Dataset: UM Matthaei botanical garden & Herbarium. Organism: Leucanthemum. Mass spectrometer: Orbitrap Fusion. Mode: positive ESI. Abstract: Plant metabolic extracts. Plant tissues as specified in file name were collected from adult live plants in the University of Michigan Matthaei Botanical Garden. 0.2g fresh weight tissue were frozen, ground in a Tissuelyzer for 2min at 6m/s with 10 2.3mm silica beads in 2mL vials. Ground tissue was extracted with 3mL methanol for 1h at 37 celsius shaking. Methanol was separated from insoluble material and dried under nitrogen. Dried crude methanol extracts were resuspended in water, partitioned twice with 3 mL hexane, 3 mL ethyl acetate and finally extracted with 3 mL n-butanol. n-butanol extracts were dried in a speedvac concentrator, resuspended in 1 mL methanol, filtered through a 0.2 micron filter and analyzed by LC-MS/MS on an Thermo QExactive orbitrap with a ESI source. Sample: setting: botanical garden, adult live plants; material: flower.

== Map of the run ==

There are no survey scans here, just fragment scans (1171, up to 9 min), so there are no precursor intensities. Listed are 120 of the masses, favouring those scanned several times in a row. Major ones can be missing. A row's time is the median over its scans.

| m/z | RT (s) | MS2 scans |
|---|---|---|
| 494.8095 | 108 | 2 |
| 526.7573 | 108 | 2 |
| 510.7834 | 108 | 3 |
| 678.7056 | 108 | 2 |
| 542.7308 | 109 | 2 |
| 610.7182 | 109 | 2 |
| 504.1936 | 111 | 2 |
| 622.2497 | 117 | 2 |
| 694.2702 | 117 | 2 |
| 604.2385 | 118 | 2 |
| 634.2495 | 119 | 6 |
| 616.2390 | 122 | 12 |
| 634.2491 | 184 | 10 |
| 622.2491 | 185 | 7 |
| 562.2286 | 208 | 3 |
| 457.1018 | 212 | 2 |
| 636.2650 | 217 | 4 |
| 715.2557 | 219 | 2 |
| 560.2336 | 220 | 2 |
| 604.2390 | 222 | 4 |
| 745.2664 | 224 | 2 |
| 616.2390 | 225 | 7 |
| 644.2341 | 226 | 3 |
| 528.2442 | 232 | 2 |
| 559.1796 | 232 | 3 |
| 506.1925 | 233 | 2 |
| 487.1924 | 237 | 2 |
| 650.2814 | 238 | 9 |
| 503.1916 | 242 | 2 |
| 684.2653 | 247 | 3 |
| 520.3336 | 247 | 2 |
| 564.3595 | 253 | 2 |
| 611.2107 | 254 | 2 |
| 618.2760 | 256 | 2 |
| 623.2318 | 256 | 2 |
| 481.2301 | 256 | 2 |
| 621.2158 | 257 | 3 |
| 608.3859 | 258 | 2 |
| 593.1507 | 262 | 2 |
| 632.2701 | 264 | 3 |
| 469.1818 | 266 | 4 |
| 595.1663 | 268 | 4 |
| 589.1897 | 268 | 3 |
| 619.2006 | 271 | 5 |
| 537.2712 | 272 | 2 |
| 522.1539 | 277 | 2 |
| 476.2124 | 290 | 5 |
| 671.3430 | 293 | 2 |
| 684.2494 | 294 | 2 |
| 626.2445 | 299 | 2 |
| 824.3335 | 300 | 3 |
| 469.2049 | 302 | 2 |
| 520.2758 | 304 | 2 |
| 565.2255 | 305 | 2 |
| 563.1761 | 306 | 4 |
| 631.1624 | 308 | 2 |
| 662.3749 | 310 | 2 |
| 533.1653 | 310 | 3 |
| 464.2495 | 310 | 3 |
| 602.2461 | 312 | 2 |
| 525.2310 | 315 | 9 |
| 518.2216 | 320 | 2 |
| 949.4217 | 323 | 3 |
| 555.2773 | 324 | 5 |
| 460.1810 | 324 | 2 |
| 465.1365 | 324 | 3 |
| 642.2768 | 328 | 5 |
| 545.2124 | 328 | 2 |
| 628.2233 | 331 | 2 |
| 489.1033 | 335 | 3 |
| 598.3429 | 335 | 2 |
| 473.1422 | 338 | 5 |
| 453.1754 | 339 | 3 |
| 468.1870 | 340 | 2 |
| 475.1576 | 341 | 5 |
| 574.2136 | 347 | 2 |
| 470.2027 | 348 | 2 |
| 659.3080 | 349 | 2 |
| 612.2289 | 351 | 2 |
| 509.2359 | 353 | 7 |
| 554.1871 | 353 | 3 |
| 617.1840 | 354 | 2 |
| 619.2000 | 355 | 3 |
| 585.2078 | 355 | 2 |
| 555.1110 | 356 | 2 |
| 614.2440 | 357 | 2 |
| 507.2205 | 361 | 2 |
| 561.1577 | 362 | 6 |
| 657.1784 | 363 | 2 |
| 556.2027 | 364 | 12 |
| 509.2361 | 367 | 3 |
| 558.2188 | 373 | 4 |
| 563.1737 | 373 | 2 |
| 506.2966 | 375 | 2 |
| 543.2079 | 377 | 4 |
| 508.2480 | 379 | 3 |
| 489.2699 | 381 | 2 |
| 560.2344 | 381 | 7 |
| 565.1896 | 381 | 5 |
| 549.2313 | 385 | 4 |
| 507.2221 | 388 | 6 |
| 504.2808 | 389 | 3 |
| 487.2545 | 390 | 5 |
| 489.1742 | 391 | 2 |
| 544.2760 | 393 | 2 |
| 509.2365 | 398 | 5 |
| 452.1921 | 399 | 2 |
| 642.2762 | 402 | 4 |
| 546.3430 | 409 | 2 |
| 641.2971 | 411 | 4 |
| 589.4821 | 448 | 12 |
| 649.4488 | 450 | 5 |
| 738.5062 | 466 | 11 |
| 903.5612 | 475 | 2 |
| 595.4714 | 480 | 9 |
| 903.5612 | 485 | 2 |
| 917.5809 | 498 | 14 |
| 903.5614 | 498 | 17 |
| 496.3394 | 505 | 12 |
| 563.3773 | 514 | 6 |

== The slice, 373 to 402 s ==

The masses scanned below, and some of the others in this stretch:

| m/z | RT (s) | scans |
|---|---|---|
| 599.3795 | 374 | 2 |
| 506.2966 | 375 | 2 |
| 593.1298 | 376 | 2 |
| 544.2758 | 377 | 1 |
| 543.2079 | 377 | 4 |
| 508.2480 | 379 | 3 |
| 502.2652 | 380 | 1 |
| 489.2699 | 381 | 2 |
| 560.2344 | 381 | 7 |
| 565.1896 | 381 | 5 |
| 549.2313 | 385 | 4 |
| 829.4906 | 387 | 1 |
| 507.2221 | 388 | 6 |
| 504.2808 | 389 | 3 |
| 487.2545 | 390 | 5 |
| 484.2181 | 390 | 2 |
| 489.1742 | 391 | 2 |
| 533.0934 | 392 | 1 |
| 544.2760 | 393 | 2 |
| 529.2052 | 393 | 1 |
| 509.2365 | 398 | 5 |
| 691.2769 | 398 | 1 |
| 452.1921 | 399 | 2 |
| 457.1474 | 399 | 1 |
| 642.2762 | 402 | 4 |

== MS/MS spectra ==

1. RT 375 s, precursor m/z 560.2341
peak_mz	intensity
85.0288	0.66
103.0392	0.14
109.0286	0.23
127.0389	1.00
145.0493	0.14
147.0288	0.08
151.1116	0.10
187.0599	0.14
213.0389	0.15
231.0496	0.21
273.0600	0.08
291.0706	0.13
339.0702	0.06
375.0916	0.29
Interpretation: C25H38NO13+; most likely C25H34O13 as [M+NH4]+. No structure assigned. (p = 0.99).
Annotated peaks:
m/z 85.0288 C4H5O2+
m/z 103.0392 C4H7O3+
m/z 109.0286 C6H5O2+
m/z 127.0389 C6H7O3+
m/z 145.0493 C6H9O4+
m/z 147.0288 C5H7O5+
m/z 151.1116 C10H15O+
m/z 187.0599 C8H11O5+
m/z 213.0389 C9H9O6+
m/z 231.0496 C9H11O7+
m/z 273.0600 C11H13O8+
m/z 291.0706 C11H15O9+
m/z 339.0702 C15H15O9+
m/z 375.0916 C15H19O11+

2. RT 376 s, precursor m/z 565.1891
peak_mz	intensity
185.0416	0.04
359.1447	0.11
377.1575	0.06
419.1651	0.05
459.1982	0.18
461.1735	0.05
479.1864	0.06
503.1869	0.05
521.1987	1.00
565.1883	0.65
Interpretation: Comes out with scan 1, and the two masses fit one molecule, C25H34O13, as [M+NH4]+ there and [M+Na]+ here. The ion is then C25H34NaO13+.
Annotated peaks:
m/z 185.0416 C6H10NaO5+
m/z 359.1447 C18H24NaO6+
m/z 419.1651 C20H28NaO8+
m/z 459.1982 C23H32NaO8+
m/z 479.1864 C22H32NaO10+
m/z 503.1869 C24H32NaO10+
m/z 521.1987 C24H34NaO11+
m/z 565.1883 C25H34NaO13+ precursor

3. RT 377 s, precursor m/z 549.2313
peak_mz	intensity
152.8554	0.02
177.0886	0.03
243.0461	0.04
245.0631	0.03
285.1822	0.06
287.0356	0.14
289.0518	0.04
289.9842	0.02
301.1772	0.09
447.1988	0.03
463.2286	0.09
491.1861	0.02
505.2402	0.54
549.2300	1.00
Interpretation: C26H38NaO11+; most likely C26H38O11 as [M+Na]+. No structure assigned. (p = 0.99).
Annotated peaks:
m/z 177.0886 C9H14NaO2+
m/z 245.0631 C8H14NaO7+
m/z 285.1822 C17H26NaO2+
m/z 301.1772 C17H26NaO3+
m/z 463.2286 C23H36NaO8+
m/z 491.1861 C23H32NaO10+
m/z 505.2402 C25H38NaO9+
m/z 549.2300 C26H38NaO11+ precursor

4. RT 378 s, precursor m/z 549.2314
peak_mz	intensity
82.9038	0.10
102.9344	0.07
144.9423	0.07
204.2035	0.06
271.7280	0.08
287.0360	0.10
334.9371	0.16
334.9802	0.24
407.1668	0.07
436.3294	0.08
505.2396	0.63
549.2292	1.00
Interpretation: Composition C26H38NaO11+; not identified further. This scan alone may not settle the call.

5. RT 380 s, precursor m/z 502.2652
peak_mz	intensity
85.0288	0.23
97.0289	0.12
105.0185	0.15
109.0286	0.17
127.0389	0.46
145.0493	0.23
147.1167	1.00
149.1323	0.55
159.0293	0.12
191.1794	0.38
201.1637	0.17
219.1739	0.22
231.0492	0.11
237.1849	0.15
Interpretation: C24H40NO10+; most likely C24H36O10 as [M+NH4]+. No structure assigned. (p = 0.99).
Annotated peaks:
m/z 85.0288 C4H5O2+
m/z 97.0289 C5H5O2+
m/z 105.0185 C3H5O4+
m/z 109.0286 C6H5O2+
m/z 127.0389 C6H7O3+
m/z 145.0493 C6H9O4+
m/z 147.1167 C11H15+
m/z 149.1323 C11H17+
m/z 159.0293 C6H7O5+
m/z 191.1794 C14H23+
m/z 201.1637 C15H21+
m/z 219.1739 C15H23O+
m/z 231.0492 C9H11O7+
m/z 237.1849 C15H25O2+

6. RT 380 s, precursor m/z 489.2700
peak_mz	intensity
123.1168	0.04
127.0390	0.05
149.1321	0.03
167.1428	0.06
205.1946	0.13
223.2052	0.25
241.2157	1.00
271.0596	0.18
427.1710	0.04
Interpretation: Best ion formula, uncertain: C24H41O10+. (p = 0.65).
Annotated peaks:
m/z 127.0390 C6H7O3+
m/z 167.1428 C11H19O+
m/z 205.1946 C15H25+
m/z 223.2052 C15H27O+
m/z 241.2157 C15H29O2+

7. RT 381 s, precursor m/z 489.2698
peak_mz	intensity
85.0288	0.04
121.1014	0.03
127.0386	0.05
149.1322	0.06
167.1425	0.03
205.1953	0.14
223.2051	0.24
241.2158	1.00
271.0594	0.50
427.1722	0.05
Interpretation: Best ion formula, uncertain: C24H41O10+. (p = 0.65).
Annotated peaks:
m/z 127.0386 C6H7O3+
m/z 149.1322 C11H17+
m/z 205.1953 C15H25+
m/z 223.2051 C15H27O+
m/z 241.2158 C15H29O2+

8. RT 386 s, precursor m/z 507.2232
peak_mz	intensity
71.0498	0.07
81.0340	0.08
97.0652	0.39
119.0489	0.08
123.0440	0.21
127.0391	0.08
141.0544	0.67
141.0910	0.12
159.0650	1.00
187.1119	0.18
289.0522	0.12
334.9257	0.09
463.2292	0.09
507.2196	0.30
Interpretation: C24H36NaO10+; most likely C24H36O10 as [M+Na]+. No structure assigned. (p = 0.83). Class: Prenol lipids. This scan alone may not settle the call.
Annotated peaks:
m/z 71.0498 C4H7O+
m/z 81.0340 C5H5O+
m/z 97.0652 C6H9O+
m/z 119.0489 C8H7O+
m/z 123.0440 C7H7O2+
m/z 127.0391 C6H7O3+
m/z 141.0544 C7H9O3+
m/z 141.0910 C8H13O2+
m/z 159.0650 C7H11O4+
m/z 187.1119 C13H15O+
m/z 289.0522 C9H14NaO9+
m/z 463.2292 C23H36NaO8+
m/z 507.2196 C24H36NaO10+ precursor

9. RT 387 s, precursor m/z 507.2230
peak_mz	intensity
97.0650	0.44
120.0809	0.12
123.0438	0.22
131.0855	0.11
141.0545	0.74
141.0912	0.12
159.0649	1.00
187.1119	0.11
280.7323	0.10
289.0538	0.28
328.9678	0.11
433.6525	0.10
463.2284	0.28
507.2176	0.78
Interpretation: Low-mass fragments fit 131.0855 C10H11+, 120.0809 C8H10N+.

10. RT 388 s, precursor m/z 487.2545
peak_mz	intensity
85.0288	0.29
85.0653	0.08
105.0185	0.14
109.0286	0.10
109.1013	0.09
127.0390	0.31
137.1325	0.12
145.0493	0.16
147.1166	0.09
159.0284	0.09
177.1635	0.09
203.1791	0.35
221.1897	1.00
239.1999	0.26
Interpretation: Composition C24H39O10+; not identified further. (p = 0.96).
Annotated peaks:
m/z 85.0288 C4H5O2+
m/z 85.0653 C5H9O+
m/z 105.0185 C3H5O4+
m/z 109.0286 C6H5O2+
m/z 109.1013 C8H13+
m/z 127.0390 C6H7O3+
m/z 137.1325 C10H17+
m/z 145.0493 C6H9O4+
m/z 147.1166 C11H15+
m/z 159.0284 C6H7O5+
m/z 177.1635 C13H21+
m/z 203.1791 C15H23+
m/z 221.1897 C15H25O+
m/z 239.1999 C15H27O2+

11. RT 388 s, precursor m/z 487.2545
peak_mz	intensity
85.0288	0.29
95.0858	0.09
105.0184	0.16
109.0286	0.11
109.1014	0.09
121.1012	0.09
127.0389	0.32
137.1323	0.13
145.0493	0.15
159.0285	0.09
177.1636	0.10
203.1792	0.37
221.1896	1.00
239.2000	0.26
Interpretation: Composition C24H39O10+; not identified further. (p = 0.96).
Annotated peaks:
m/z 85.0288 C4H5O2+
m/z 95.0858 C7H11+
m/z 105.0184 C3H5O4+
m/z 109.0286 C6H5O2+
m/z 109.1014 C8H13+
m/z 121.1012 C9H13+
m/z 127.0389 C6H7O3+
m/z 137.1323 C10H17+
m/z 145.0493 C6H9O4+
m/z 159.0285 C6H7O5+
m/z 177.1636 C13H21+
m/z 203.1792 C15H23+
m/z 221.1896 C15H25O+
m/z 239.2000 C15H27O2+

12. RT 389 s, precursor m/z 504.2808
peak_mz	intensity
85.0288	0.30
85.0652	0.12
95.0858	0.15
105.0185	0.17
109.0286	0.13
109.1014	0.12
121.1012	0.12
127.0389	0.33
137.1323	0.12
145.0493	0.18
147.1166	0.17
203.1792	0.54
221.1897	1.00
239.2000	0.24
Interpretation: C24H42NO10+; most likely C24H38O10 as [M+NH4]+. No structure assigned. (p = 0.99).
Annotated peaks:
m/z 85.0288 C4H5O2+
m/z 85.0652 C5H9O+
m/z 95.0858 C7H11+
m/z 105.0185 C3H5O4+
m/z 109.0286 C6H5O2+
m/z 109.1014 C8H13+
m/z 121.1012 C9H13+
m/z 127.0389 C6H7O3+
m/z 137.1323 C10H17+
m/z 145.0493 C6H9O4+
m/z 147.1166 C11H15+
m/z 203.1792 C15H23+
m/z 221.1897 C15H25O+
m/z 239.2000 C15H27O2+

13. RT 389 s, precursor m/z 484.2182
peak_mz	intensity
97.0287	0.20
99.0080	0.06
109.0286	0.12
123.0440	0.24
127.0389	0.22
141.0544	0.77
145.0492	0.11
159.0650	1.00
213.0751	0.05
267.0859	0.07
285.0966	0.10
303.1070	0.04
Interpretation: Best ion formula, uncertain: C23H34NO10+. (p = 0.69).
Annotated peaks:
m/z 97.0287 C5H5O2+
m/z 99.0080 C4H3O3+
m/z 109.0286 C6H5O2+
m/z 123.0440 C7H7O2+
m/z 127.0389 C6H7O3+
m/z 141.0544 C7H9O3+
m/z 145.0492 C6H9O4+
m/z 159.0650 C7H11O4+
m/z 213.0751 C10H13O5+
m/z 267.0859 C13H15O6+
m/z 285.0966 C13H17O7+

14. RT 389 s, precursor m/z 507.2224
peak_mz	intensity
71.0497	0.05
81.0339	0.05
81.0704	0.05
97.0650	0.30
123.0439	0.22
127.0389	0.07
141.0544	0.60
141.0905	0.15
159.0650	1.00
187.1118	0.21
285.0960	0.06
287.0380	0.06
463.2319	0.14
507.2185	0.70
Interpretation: C24H36NaO10+; most likely C24H36O10 as [M+Na]+. No structure assigned. This scan alone may not settle the call. (p = 0.76).
Annotated peaks:
m/z 71.0497 C4H7O+
m/z 81.0339 C5H5O+
m/z 81.0704 C6H9+
m/z 97.0650 C6H9O+
m/z 123.0439 C7H7O2+
m/z 127.0389 C6H7O3+
m/z 141.0544 C7H9O3+
m/z 141.0905 C8H13O2+
m/z 159.0650 C7H11O4+
m/z 187.1118 C13H15O+
m/z 463.2319 C23H36NaO8+
m/z 507.2185 C24H36NaO10+ precursor

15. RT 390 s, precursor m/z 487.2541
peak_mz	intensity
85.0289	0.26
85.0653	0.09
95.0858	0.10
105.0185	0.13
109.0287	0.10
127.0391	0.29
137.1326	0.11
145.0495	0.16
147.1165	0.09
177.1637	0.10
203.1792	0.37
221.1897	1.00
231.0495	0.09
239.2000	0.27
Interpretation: Appears at about the same time as scan 12, and together they fit one molecule, C24H38O10, as [M+NH4]+ there and [M+H]+ here. The ion is then C24H39O10+.
Annotated peaks:
m/z 85.0289 C4H5O2+
m/z 85.0653 C5H9O+
m/z 95.0858 C7H11+
m/z 105.0185 C3H5O4+
m/z 109.0287 C6H5O2+
m/z 127.0391 C6H7O3+
m/z 137.1326 C10H17+
m/z 145.0495 C6H9O4+
m/z 147.1165 C11H15+
m/z 177.1637 C13H21+
m/z 203.1792 C15H23+
m/z 221.1897 C15H25O+
m/z 231.0495 C9H11O7+
m/z 239.2000 C15H27O2+

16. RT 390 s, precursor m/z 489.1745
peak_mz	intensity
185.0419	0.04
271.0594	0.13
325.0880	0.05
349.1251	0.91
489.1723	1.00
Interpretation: Best ion formula, uncertain: C20H34KO11+. Another ion of the same compound would help confirm this. (p = 0.56).
Annotated peaks:
m/z 271.0594 C10H16KO6+
m/z 325.0880 C10H22KO9+
m/z 349.1251 C13H26KO8+
m/z 489.1723 C20H34KO11+ precursor

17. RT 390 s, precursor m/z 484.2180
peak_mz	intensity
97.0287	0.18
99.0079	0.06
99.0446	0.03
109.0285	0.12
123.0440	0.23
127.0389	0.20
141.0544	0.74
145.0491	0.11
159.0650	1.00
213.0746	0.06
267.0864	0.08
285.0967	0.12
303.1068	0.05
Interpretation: Best ion formula, uncertain: C23H34NO10+. (p = 0.69).
Annotated peaks:
m/z 97.0287 C5H5O2+
m/z 99.0079 C4H3O3+
m/z 109.0285 C6H5O2+
m/z 123.0440 C7H7O2+
m/z 127.0389 C6H7O3+
m/z 141.0544 C7H9O3+
m/z 145.0491 C6H9O4+
m/z 159.0650 C7H11O4+
m/z 213.0746 C10H13O5+
m/z 267.0864 C13H15O6+
m/z 285.0967 C13H17O7+
m/z 303.1068 C13H19O8+

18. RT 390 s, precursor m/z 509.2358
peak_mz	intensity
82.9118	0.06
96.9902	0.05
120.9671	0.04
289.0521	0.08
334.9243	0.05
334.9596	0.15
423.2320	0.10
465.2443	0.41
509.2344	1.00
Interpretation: Best ion formula, uncertain: C24H38NaO10+. This scan alone may not settle the call. (p = 0.74).
Annotated peaks:
m/z 96.9902 C2H2NaO3+
m/z 289.0521 C9H14NaO9+
m/z 465.2443 C23H38NaO8+
m/z 509.2344 C24H38NaO10+ precursor

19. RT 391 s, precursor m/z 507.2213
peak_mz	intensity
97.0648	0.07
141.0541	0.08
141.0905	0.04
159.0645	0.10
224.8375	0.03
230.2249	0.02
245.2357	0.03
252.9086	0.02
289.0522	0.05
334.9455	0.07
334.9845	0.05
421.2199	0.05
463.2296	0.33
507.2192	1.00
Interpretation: Best ion formula, uncertain: C24H36NaO10+. (p = 0.62).
Annotated peaks:
m/z 97.0648 C6H9O+
m/z 141.0541 C7H9O3+
m/z 141.0905 C8H13O2+
m/z 159.0645 C7H11O4+
m/z 289.0522 C9H14NaO9+
m/z 421.2199 C21H34NaO7+
m/z 463.2296 C23H36NaO8+
m/z 507.2192 C24H36NaO10+ precursor

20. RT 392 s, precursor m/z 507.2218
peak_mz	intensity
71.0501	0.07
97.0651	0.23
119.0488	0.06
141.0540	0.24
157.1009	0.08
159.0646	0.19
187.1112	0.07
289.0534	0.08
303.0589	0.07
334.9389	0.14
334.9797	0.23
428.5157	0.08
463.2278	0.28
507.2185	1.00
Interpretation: C24H36NaO10+; most likely C24H36O10 as [M+Na]+. No structure assigned. This scan alone may not settle the call. (p = 0.75).
Annotated peaks:
m/z 71.0501 C4H7O+
m/z 97.0651 C6H9O+
m/z 119.0488 C8H7O+
m/z 141.0540 C7H9O3+
m/z 157.1009 C12H13+
m/z 159.0646 C7H11O4+
m/z 187.1112 C13H15O+
m/z 289.0534 C9H14NaO9+
m/z 463.2278 C23H36NaO8+
m/z 507.2185 C24H36NaO10+ precursor

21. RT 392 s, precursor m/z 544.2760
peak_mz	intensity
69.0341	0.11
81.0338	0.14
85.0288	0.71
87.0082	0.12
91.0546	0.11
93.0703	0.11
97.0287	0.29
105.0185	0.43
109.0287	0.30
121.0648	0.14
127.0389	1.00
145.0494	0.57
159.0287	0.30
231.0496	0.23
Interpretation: C26H42NO11+; most likely C26H38O11 as [M+NH4]+. No structure assigned. (p = 0.97).
Annotated peaks:
m/z 69.0341 C4H5O+
m/z 81.0338 C5H5O+
m/z 85.0288 C4H5O2+
m/z 87.0082 C3H3O3+
m/z 91.0546 C7H7+
m/z 93.0703 C7H9+
m/z 97.0287 C5H5O2+
m/z 105.0185 C3H5O4+
m/z 109.0287 C6H5O2+
m/z 121.0648 C8H9O+
m/z 127.0389 C6H7O3+
m/z 145.0494 C6H9O4+
m/z 159.0287 C6H7O5+
m/z 231.0496 C9H11O7+

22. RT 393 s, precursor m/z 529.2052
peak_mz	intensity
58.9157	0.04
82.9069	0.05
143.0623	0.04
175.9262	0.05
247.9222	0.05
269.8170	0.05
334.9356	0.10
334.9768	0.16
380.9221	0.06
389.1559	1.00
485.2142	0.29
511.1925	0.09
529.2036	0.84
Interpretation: Comes out with scan 8, and together they fit one molecule, C24H36O10, as [M+Na]+ there and [M+2Na-H]+ here. Going by this scan only: Best ion formula, uncertain: C26H34NaO10+. (p = 0.79).
Annotated peaks:
m/z 389.1559 C19H26NaO7+
m/z 485.2142 C25H34NaO8+
m/z 511.1925 C26H32NaO9+
m/z 529.2036 C26H34NaO10+ precursor

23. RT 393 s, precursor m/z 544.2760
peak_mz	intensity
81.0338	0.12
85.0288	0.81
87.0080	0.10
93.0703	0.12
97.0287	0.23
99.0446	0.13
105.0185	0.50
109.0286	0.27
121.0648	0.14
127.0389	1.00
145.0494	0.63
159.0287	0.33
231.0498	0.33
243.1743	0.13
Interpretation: C26H42NO11+; most likely C26H38O11 as [M+NH4]+. No structure assigned. (p = 0.98).
Annotated peaks:
m/z 81.0338 C5H5O+
m/z 85.0288 C4H5O2+
m/z 87.0080 C3H3O3+
m/z 93.0703 C7H9+
m/z 97.0287 C5H5O2+
m/z 99.0446 C5H7O2+
m/z 105.0185 C3H5O4+
m/z 109.0286 C6H5O2+
m/z 121.0648 C8H9O+
m/z 127.0389 C6H7O3+
m/z 145.0494 C6H9O4+
m/z 159.0287 C6H7O5+
m/z 231.0498 C9H11O7+
m/z 243.1743 C17H23O+

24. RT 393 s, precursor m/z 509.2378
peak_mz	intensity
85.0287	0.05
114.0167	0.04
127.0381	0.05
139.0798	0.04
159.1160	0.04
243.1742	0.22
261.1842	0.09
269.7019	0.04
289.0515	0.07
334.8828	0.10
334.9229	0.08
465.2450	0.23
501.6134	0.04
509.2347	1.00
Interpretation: Best ion formula, uncertain: C24H38NaO10+. This scan alone may not settle the call. (p = 0.74).
Annotated peaks:
m/z 85.0287 C4H5O2+
m/z 127.0381 C6H7O3+
m/z 159.1160 C12H15+
m/z 243.1742 C17H23O+
m/z 289.0515 C9H14NaO9+
m/z 465.2450 C23H38NaO8+
m/z 509.2347 C24H38NaO10+ precursor

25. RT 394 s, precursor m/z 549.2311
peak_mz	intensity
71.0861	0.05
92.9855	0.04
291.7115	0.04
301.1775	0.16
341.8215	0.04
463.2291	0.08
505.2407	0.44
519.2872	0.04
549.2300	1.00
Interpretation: Best ion formula, uncertain: C26H38NaO11+. (p = 0.89).
Annotated peaks:
m/z 71.0861 C5H11+
m/z 301.1775 C17H26NaO3+
m/z 463.2291 C23H36NaO8+
m/z 505.2407 C25H38NaO9+
m/z 549.2300 C26H38NaO11+ precursor

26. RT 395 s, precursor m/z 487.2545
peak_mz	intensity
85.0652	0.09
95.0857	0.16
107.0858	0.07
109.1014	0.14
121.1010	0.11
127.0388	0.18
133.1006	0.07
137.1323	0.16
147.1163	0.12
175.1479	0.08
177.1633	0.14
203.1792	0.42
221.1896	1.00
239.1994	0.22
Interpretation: Elutes with scan 12, and together they fit one molecule, C24H38O10, as [M+NH4]+ there and [M+H]+ here. That would make the ion C24H39O10+.
Annotated peaks:
m/z 85.0652 C5H9O+
m/z 95.0857 C7H11+
m/z 107.0858 C8H11+
m/z 109.1014 C8H13+
m/z 121.1010 C9H13+
m/z 127.0388 C6H7O3+
m/z 133.1006 C10H13+
m/z 137.1323 C10H17+
m/z 147.1163 C11H15+
m/z 175.1479 C13H19+
m/z 177.1633 C13H21+
m/z 203.1792 C15H23+
m/z 221.1896 C15H25O+
m/z 239.1994 C15H27O2+

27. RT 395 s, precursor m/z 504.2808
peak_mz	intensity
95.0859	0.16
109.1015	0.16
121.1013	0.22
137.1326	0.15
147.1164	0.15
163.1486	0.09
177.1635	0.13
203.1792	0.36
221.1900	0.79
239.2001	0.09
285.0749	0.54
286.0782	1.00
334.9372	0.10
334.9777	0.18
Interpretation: Best ion formula, uncertain: C24H42NO10+. (p = 0.61).
Annotated peaks:
m/z 95.0859 C7H11+
m/z 109.1015 C8H13+
m/z 121.1013 C9H13+
m/z 137.1326 C10H17+
m/z 147.1164 C11H15+
m/z 163.1486 C12H19+
m/z 177.1635 C13H21+
m/z 203.1792 C15H23+
m/z 221.1900 C15H25O+
m/z 239.2001 C15H27O2+
m/z 286.0782 C8H16NO10+

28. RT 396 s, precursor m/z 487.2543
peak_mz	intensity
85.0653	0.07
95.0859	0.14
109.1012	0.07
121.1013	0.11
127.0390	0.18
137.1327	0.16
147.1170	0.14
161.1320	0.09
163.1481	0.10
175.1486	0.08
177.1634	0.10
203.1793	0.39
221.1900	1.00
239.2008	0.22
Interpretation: Comes out with scan 12, and the two masses fit one molecule, C24H38O10, as [M+NH4]+ there and [M+H]+ here. That would make the ion C24H39O10+.
Annotated peaks:
m/z 85.0653 C5H9O+
m/z 95.0859 C7H11+
m/z 109.1012 C8H13+
m/z 121.1013 C9H13+
m/z 127.0390 C6H7O3+
m/z 137.1327 C10H17+
m/z 147.1170 C11H15+
m/z 161.1320 C12H17+
m/z 163.1481 C12H19+
m/z 175.1486 C13H19+
m/z 177.1634 C13H21+
m/z 203.1793 C15H23+
m/z 221.1900 C15H25O+
m/z 239.2008 C15H27O2+

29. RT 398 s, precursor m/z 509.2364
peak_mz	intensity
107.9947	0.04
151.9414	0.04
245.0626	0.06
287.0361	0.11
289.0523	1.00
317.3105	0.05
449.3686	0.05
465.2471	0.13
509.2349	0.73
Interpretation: C24H38NaO10+; most likely C24H38O10 as [M+Na]+. No structure assigned. (p = 0.98).
Annotated peaks:
m/z 245.0626 C8H14NaO7+
m/z 287.0361 C9H12NaO9+
m/z 289.0523 C9H14NaO9+
m/z 465.2471 C23H38NaO8+
m/z 509.2349 C24H38NaO10+ precursor

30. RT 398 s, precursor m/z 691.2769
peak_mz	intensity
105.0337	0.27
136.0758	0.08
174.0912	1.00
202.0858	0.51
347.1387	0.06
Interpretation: Best ion formula, uncertain: C33H46NaO14+. The selected precursor is its M+2 isotope peak.

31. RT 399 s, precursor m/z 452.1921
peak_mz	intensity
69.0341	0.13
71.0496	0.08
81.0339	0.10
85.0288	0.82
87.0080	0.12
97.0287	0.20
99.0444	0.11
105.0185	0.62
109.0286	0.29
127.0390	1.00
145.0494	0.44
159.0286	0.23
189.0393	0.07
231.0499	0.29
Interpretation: C22H30NO9+; most likely C22H26O9 as [M+NH4]+. No structure assigned. (p = 0.99).
Annotated peaks:
m/z 69.0341 C4H5O+
m/z 71.0496 C4H7O+
m/z 81.0339 C5H5O+
m/z 85.0288 C4H5O2+
m/z 87.0080 C3H3O3+
m/z 97.0287 C5H5O2+
m/z 99.0444 C5H7O2+
m/z 105.0185 C3H5O4+
m/z 109.0286 C6H5O2+
m/z 127.0390 C6H7O3+
m/z 145.0494 C6H9O4+
m/z 159.0286 C6H7O5+
m/z 189.0393 C7H9O6+
m/z 231.0499 C9H11O7+

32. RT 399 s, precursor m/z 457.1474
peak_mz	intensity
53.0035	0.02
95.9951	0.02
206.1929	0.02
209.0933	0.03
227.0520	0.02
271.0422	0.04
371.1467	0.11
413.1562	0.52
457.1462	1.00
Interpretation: Elutes with scan 31, and together they fit one molecule, C22H26O9, as [M+NH4]+ there and [M+Na]+ here. The ion is then C22H26NaO9+.
Annotated peaks:
m/z 209.0933 C13H14NaO+
m/z 271.0422 C9H12NaO8+
m/z 371.1467 C19H24NaO6+
m/z 413.1562 C21H26NaO7+
m/z 457.1462 C22H26NaO9+ precursor

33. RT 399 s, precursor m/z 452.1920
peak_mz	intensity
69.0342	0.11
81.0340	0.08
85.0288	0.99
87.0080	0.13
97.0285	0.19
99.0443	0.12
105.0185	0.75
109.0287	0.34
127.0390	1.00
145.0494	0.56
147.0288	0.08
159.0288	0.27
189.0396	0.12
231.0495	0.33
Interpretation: C22H30NO9+; most likely C22H26O9 as [M+NH4]+. No structure assigned. (p = 0.99).
Annotated peaks:
m/z 69.0342 C4H5O+
m/z 81.0340 C5H5O+
m/z 85.0288 C4H5O2+
m/z 87.0080 C3H3O3+
m/z 97.0285 C5H5O2+
m/z 99.0443 C5H7O2+
m/z 105.0185 C3H5O4+
m/z 109.0287 C6H5O2+
m/z 127.0390 C6H7O3+
m/z 145.0494 C6H9O4+
m/z 147.0288 C5H7O5+
m/z 159.0288 C6H7O5+
m/z 189.0396 C7H9O6+
m/z 231.0495 C9H11O7+

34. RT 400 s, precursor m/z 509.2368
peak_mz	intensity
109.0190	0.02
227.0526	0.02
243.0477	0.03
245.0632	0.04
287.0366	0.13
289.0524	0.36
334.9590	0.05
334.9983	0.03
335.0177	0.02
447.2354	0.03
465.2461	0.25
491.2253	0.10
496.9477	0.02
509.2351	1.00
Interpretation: C24H38NaO10+; most likely C24H38O10 as [M+Na]+. No structure assigned. (p = 0.95).
Annotated peaks:
m/z 227.0526 C8H12NaO6+
m/z 243.0477 C8H12NaO7+
m/z 245.0632 C8H14NaO7+
m/z 287.0366 C9H12NaO9+
m/z 289.0524 C9H14NaO9+
m/z 447.2354 C23H36NaO7+
m/z 465.2461 C23H38NaO8+
m/z 491.2253 C24H36NaO9+
m/z 509.2351 C24H38NaO10+ precursor

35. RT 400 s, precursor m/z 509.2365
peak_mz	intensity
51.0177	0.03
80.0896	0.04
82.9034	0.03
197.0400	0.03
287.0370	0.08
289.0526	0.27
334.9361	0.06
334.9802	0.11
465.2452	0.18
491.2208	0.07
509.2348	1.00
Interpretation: C24H38NaO10+; most likely C24H38O10 as [M+Na]+. No structure assigned. (p = 0.90).
Annotated peaks:
m/z 287.0370 C9H12NaO9+
m/z 289.0526 C9H14NaO9+
m/z 465.2452 C23H38NaO8+
m/z 509.2348 C24H38NaO10+ precursor

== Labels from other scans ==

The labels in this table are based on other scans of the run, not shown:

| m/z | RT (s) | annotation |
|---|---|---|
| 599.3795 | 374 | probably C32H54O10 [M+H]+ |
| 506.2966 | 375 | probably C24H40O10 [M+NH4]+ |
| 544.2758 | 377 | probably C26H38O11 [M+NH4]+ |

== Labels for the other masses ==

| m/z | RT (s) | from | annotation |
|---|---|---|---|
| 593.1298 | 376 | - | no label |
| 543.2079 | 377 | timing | probably [M+H]+ of the molecule that gives 560.2344 (C25H34O13) |
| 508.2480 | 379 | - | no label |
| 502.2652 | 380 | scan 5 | probably C24H36O10 [M+NH4]+ |
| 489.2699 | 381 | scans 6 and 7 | tentatively C24H41O10+ |
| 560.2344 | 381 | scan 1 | probably C25H34O13 [M+NH4]+ |
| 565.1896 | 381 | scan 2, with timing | probably [M+Na]+ of the molecule that gives 560.2344 (C25H34O13) |
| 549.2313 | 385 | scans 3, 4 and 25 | probably C26H38O11 [M+Na]+ |
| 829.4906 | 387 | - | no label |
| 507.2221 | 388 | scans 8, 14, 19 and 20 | probably C24H36O10 [M+Na]+ |
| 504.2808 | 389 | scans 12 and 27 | probably C24H38O10 [M+NH4]+ |
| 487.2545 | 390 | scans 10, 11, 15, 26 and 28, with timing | probably [M+H]+ of the molecule that gives 504.2808 (C24H38O10) |
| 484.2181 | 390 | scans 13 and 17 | tentatively C23H34NO10+ |
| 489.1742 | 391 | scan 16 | tentatively C20H34KO11+ |
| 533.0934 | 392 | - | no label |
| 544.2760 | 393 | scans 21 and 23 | probably C26H38O11 [M+NH4]+ |
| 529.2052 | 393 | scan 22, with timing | tentatively C26H34NaO10+, though it may just be [M+2Na-H]+ of the molecule that gives 507.2221 (C24H36O10) |
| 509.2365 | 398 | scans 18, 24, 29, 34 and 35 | probably C24H38O10 [M+Na]+ |
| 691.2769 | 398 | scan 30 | perhaps an isotope peak of C33H46NaO14+ |
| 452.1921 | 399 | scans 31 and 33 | probably C22H26O9 [M+NH4]+ |
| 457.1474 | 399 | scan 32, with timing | probably [M+Na]+ of the molecule that gives 452.1921 (C22H26O9) |
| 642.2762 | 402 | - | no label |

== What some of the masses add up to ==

- At 381 s, 3 masses probably come from one molecule, C25H34O13: 560.2344 [M+NH4]+, 543.2079 [M+H]+ and 565.1896 [M+Na]+.
- At 389 s, 2 masses probably come from one molecule, C24H38O10: 504.2808 [M+NH4]+ and 487.2545 [M+H]+.
- At 399 s, 2 masses probably come from one molecule, C22H26O9: 452.1921 [M+NH4]+ and 457.1474 [M+Na]+.